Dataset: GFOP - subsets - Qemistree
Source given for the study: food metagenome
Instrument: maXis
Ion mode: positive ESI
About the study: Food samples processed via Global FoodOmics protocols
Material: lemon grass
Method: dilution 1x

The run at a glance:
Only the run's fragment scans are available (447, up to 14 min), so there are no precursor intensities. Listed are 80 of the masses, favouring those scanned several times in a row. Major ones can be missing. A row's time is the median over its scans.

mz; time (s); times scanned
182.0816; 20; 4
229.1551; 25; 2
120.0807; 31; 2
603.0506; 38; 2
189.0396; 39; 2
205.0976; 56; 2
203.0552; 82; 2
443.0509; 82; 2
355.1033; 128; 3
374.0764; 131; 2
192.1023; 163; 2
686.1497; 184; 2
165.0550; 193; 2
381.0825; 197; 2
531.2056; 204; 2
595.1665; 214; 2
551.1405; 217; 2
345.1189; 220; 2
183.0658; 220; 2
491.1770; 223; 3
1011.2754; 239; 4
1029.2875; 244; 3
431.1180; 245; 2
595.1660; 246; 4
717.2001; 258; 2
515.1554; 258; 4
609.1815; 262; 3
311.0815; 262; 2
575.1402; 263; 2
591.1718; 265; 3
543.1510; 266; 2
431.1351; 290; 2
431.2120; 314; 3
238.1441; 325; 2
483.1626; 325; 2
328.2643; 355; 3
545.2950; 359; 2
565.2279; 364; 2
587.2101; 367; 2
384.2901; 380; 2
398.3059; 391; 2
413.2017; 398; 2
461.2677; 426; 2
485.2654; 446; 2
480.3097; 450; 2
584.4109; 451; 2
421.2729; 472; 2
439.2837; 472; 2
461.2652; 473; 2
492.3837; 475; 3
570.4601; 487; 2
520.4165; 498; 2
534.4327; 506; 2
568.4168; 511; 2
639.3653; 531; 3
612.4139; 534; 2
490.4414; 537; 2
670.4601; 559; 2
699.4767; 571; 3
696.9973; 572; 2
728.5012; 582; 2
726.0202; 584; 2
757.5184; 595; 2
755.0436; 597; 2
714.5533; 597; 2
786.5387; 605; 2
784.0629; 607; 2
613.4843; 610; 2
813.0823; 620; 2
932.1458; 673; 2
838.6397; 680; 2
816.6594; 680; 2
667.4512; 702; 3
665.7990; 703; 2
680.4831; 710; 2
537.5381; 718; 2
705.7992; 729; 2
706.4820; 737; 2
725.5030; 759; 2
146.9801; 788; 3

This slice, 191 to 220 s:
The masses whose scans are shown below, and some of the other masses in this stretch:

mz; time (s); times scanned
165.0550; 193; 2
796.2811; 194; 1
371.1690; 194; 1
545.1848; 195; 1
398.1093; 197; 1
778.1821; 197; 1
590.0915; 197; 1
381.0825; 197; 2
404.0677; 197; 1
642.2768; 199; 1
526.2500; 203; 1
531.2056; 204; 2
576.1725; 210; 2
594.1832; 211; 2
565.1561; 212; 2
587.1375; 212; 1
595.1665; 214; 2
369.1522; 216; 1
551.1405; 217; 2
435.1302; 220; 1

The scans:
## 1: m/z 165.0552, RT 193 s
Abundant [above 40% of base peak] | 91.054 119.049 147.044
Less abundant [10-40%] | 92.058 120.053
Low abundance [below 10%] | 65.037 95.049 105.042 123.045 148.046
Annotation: Ion formula C9H9O3+; adduct and structure open. (p = 1.00). Likely class: Cinnamic acids and derivatives.
Annotated peaks: 91.054 = C7H7+ (loss of C2H2O3) | 95.049 = C6H7O+ (loss of C3H2O2) | 119.049 = C8H7O+ (loss of CH2O2) | 123.045 = C7H7O2+ (loss of C2H2O) | 147.044 = C9H7O2+ (loss of H2O)

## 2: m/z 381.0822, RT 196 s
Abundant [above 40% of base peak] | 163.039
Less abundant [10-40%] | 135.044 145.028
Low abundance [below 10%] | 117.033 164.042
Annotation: Ion formula probably C17H17O10+. (p = 0.51).
Annotated peaks: 135.044 = C8H7O2+ | 145.028 = C9H5O2+ | 163.039 = C9H7O3+
Candidates, with the chance of each: CC(=O)Oc1ccc(C=CC(=O)OC(CC(=O)O)C(=O)O)cc1OC(C)=O as [M+H]+, p=0.08 | O=C(C=Cc1ccc(O)c(O)c1)OC1C(O)C2OC(C(=O)O)(OC2CO)C1O as [M+H-H2O]+, p=0.05 | other, p=0.87

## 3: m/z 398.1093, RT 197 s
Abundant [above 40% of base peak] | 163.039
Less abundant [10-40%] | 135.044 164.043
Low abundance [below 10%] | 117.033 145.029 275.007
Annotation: Ion formula probably C17H20NO10+. (p = 0.66).
Annotated peaks: 135.044 = C8H7O2+ | 145.029 = C9H5O2+ | 163.039 = C9H7O3+
Candidates for C17H16O10 [M+NH4]+, with the chance of each: CC(=O)Oc1ccc(C=CC(=O)OC(CC(=O)O)C(=O)O)cc1OC(C)=O, p=0.12 | other, p=0.88

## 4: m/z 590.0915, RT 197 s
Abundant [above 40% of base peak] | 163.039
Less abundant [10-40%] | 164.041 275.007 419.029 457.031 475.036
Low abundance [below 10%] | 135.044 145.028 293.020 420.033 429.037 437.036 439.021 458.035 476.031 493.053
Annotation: No confident match or formula.

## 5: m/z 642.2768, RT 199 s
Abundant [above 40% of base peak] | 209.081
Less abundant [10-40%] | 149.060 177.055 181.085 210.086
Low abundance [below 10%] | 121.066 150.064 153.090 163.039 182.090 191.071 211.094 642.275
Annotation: Ion C30H44NO14+, likely [M+NH4]+ of C30H40O14; structure open. (p = 0.89).
Annotated peaks: 149.060 = C9H9O2+ | 177.055 = C10H9O3+ | 181.085 = C10H13O3+ | 209.081 = C11H13O4+ | 642.275 = C30H44NO14+ precursor

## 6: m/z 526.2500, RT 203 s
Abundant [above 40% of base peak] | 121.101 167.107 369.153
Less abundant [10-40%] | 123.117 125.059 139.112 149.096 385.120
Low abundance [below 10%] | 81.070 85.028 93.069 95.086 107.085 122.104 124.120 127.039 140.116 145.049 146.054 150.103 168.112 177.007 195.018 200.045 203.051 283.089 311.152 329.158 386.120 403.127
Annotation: Ion C22H40NO13+, likely [M+NH4]+ of C22H36O13; structure open. (p = 0.93).
Annotated peaks: 95.086 = C7H11+ | 121.101 = C9H13+ | 123.117 = C9H15+ | 127.039 = C6H7O3+ | 139.112 = C9H15O+ | 145.049 = C6H9O4+ | 149.096 = C10H13O+ | 167.107 = C10H15O2+
Candidates for C22H36O13 [M+NH4]+, with the chance of each: CC(=CCOC1OC(CO)C(O)C(O)C1O)CCC=C(C)C(=O)OC1OC(CO)C(O)C(O)C1O, p=0.19 | 6-O-Oleuropeoylsucrose, CC(C)(O)C1CC=C(C(=O)OCC2OC(OC3(CO)OC(CO)C(O)C3O)C(O)C(O)C2O)CC1, p=0.03 | other, p=0.78

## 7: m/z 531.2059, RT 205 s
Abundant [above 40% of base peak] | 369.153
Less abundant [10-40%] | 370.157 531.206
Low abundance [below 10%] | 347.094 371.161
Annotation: Comes out with scan 6, and together they fit one molecule, C22H36O13, as [M+NH4]+ there and [M+Na]+ here. So this ion is probably C22H36NaO13+.
Annotated peaks: 347.094 = C12H20NaO10+ | 369.153 = C16H26NaO8+ | 531.206 = C22H36NaO13+ precursor

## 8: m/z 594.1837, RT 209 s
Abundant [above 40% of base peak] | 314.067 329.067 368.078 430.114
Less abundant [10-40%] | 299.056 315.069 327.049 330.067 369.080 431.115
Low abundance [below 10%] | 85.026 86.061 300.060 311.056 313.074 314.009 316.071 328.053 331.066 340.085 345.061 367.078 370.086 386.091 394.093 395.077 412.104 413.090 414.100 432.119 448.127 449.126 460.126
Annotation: Ion C27H32NO14+, likely [M+H]+ of C27H31NO14; structure open. (p = 0.95).
Annotated peaks: 299.056 = C16H11O6+ | 314.067 = C16H12NO6+ | 327.049 = C17H11O7+ | 330.067 = C9H16NO12+ | 345.061 = C17H13O8+ | 368.078 = C19H14NO7+ | 386.091 = C12H20NO13+ | 412.104 = C21H18NO8+ | 430.114 = C21H20NO9+

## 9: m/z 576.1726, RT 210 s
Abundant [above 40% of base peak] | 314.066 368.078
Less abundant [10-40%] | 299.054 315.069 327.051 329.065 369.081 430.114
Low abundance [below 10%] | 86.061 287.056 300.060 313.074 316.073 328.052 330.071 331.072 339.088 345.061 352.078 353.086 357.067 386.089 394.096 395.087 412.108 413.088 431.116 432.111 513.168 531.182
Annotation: Appears at about the same time as scan 8, and together they fit one molecule, C27H31NO14, as [M+H]+ there and [M+H-H2O]+ here. So this ion is probably C27H30NO13+.
Annotated peaks: 299.054 = C16H11O6+ | 314.066 = C16H12NO6+ | 327.051 = C17H11O7+ | 329.065 = C17H13O7+ | 345.061 = C17H13O8+ | 368.078 = C19H14NO7+ | 412.108 = C14H22NO13+ | 413.088 = C21H17O9+ | 430.114 = C21H20NO9+

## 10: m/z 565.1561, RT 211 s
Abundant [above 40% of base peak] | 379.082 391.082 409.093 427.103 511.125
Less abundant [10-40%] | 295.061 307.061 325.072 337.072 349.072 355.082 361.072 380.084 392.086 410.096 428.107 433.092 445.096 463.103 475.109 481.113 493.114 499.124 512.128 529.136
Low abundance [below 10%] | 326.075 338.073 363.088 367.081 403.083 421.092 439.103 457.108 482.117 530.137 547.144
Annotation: Putatively Isoschaftoside (C26H28O14, [M+H]+): O=c1cc(-c2ccc(O)cc2)oc2c(C3OC(CO)C(O)C(O)C3O)c(O)c(C3OCC(O)C(O)C3O)c(O)c12 The spectrum does not separate it from Schaftoside (O=c1cc(-c2ccc(O)cc2)oc2c(C3OCC(O)C(O)C3O)c(O)c(C3OC(CO)C(O)C(O)C3O)c(O)c12).
Annotated peaks: 295.061 = C17H11O5+ | 307.061 = C18H11O5+ | 325.072 = C18H13O6+ | 337.072 = C19H13O6+ | 355.082 = C19H15O7+ | 367.081 = C20H15O7+ | 403.083 = C23H15O7+ | 421.092 = C23H17O8+ | 427.103 = C22H19O9+ | 433.092 = C24H17O8+ | 439.103 = C23H19O9+ | 445.096 = C18H21O13+ | 463.103 = C25H19O9+ | 475.109 = C19H23O14+ (loss of C7H6) | 481.113 = C25H21O10+ | 493.114 = C26H21O10+ | 499.124 = C25H23O11+ | 511.125 = C26H23O11+ (loss of 3 H2O) | 529.136 = C26H25O12+ (loss of 2 H2O)

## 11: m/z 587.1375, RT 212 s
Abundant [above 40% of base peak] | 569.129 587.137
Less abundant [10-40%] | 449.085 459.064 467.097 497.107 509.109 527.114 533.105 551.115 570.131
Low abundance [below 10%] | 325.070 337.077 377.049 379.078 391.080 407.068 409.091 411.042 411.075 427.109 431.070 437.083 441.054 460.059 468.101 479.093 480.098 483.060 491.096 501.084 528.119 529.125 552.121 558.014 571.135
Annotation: Appears at about the same time as scan 10, and the two masses fit one molecule, C26H28O14, as [M+H]+ there and [M+Na]+ here. So this ion is probably C26H28NaO14+.
Annotated peaks: 325.070 = C18H13O6+ | 337.077 = C12H17O11+ | 379.078 = C19H16NaO7+ | 391.080 = C20H16NaO7+ | 427.109 = C15H23O14+ | 437.083 = C21H18NaO9+ | 479.093 = C23H20NaO10+ | 509.109 = C26H21O11+ | 527.114 = C24H24NaO12+ (loss of C2H4O2) | 569.129 = C26H26NaO13+ (loss of H2O) | 587.137 = C26H28NaO14+ precursor
Candidates for C26H28O14 [M+Na]+, with the chance of each: Schaftoside, O=c1cc(-c2ccc(O)cc2)oc2c(C3OCC(O)C(O)C3O)c(O)c(C3OC(CO)C(O)C(O)C3O)c(O)c12, p=0.22 | Isoschaftoside, O=c1cc(-c2ccc(O)cc2)oc2c(C3OC(CO)C(O)C(O)C3O)c(O)c(C3OCC(O)C(O)C3O)c(O)c12, p=0.14 | Apigenin 6-C-glucoside 8-C-arabinoside, O=c1cc(-c2ccc(O)cc2)oc2c(C3OC(CO)C(O)C3O)c(O)c(C3OC(CO)C(O)C(O)C3O)c(O)c12, p=0.07 | COc1ccc(-c2cc(=O)c3c(O)c(C4OCC(O)C(O)C4O)c(O)c(C4OCC(O)C(O)C4O)c3o2)cc1O, p=0.06 | other, p=0.51

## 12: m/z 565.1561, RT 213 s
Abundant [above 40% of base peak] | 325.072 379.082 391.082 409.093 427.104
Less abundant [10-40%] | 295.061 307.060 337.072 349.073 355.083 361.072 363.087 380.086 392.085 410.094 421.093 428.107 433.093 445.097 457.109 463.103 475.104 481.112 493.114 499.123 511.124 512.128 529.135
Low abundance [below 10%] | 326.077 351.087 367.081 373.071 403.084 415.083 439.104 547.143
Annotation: Ion formula C26H29O14+; adduct and structure open.

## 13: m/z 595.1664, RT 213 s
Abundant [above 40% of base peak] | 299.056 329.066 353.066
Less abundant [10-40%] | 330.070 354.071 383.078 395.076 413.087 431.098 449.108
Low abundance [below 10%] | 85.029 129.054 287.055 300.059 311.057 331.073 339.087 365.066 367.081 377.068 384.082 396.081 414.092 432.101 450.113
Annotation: Ion formula C27H31O15+; adduct and structure open. (p = 1.00). Likely class: Flavonoids.
Annotated peaks: 299.056 = C16H11O6+ | 329.066 = C17H13O7+ | 339.087 = C19H15O6+ | 353.066 = C19H13O7+ | 367.081 = C20H15O7+ | 383.078 = C20H15O8+ | 413.087 = C21H17O9+ | 431.098 = C21H19O10+ | 449.108 = C21H21O11+

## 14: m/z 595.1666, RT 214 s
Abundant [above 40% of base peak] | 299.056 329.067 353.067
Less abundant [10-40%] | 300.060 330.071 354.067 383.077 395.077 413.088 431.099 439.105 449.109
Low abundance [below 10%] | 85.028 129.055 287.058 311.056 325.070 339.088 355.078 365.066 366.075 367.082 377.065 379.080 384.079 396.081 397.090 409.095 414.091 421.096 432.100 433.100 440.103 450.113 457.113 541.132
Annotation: Ion formula C27H31O15+; adduct and structure open. (p = 1.00). Likely class: Flavonoids.
Annotated peaks: 85.028 = C4H5O2+ | 299.056 = C16H11O6+ | 311.056 = C17H11O6+ | 325.070 = C18H13O6+ | 329.067 = C17H13O7+ | 353.067 = C19H13O7+ | 367.082 = C20H15O7+ | 383.077 = C20H15O8+ | 397.090 = C21H17O8+ | 413.088 = C21H17O9+ | 421.096 = C16H21O13+ | 431.099 = C21H19O10+ | 449.109 = C21H21O11+ | 457.113 = C23H21O10+ | 541.132 = C27H25O12+ (loss of 3 H2O)

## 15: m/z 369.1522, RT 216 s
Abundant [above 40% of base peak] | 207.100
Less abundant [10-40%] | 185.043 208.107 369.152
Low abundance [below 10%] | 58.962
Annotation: Ion formula C16H26NaO8+; adduct and structure open. This scan alone may not settle the call.

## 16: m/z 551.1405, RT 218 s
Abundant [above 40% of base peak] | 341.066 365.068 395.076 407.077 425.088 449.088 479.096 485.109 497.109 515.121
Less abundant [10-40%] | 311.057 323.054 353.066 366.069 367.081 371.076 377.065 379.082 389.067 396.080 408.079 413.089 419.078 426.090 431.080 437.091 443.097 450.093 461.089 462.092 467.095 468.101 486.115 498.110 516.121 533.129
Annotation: Ion C25H27O14+, likely [M+H]+ of C25H26O14; structure open. (p = 0.97).
Annotated peaks: 323.054 = C18H11O6+ | 341.066 = C18H13O7+ | 353.066 = C19H13O7+ | 367.081 = C20H15O7+ | 371.076 = C19H15O8+ | 389.067 = C22H13O7+ | 407.077 = C22H15O8+ | 419.078 = C23H15O8+ | 425.088 = C22H17O9+ | 437.091 = C16H21O14+ | 443.097 = C22H19O10+ | 449.088 = C24H17O9+ | 461.089 = C25H17O9+ | 467.095 = C24H19O10+ | 479.096 = C25H19O10+ | 485.109 = C24H21O11+ | 486.115 = C24H22O11+• | 497.109 = C25H21O11+ (loss of 3 H2O) | 533.129 = C25H25O13+ (loss of H2O)
Candidates for C25H26O14 [M+H]+, with the chance of each: 6,8-Di-C-arabionopyranosylluteolin, O=c1cc(-c2ccc(O)c(O)c2)oc2c(C3OCC(O)C(O)C3O)c(O)c(C3OCC(O)C(O)C3O)c(O)c12, p=0.20 | other, p=0.80

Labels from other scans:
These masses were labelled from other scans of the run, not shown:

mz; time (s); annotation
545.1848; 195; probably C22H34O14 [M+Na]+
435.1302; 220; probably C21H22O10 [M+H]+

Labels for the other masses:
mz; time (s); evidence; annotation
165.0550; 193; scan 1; C9H9O3+
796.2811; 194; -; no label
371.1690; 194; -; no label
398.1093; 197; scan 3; tentatively C17H20NO10+
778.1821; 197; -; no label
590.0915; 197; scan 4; no label
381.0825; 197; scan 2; tentatively C17H17O10+
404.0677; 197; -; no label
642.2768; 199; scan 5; probably C30H40O14 [M+NH4]+
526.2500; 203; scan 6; probably C22H36O13 [M+NH4]+
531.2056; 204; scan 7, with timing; probably [M+Na]+ of the molecule that gives 526.2500 (C22H36O13)
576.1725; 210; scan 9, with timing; probably [M+H-H2O]+ of the molecule that gives 594.1832 (C27H31NO14)
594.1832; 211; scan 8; probably C27H31NO14 [M+H]+
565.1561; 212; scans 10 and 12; putatively Isoschaftoside or an isomer, C26H28O14 [M+H]+
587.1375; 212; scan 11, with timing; probably [M+Na]+ of the molecule that gives 565.1561 (putatively Isoschaftoside or an isomer)
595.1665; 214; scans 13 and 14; C27H31O15+
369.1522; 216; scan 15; probably C16H26NaO8+
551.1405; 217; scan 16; probably C25H26O14 [M+H]+

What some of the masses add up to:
- At 203 s, 2 masses probably come from one molecule, C22H36O13: 526.2500 [M+NH4]+ and 531.2056 [M+Na]+.
- At 211 s, 2 masses probably come from one molecule, C27H31NO14: 594.1832 [M+H]+ and 576.1725 [M+H-H2O]+.
- At 212 s, 2 masses probably come from one molecule, putatively Isoschaftoside or an isomer (C26H28O14): 565.1561 [M+H]+ and 587.1375 [M+Na]+.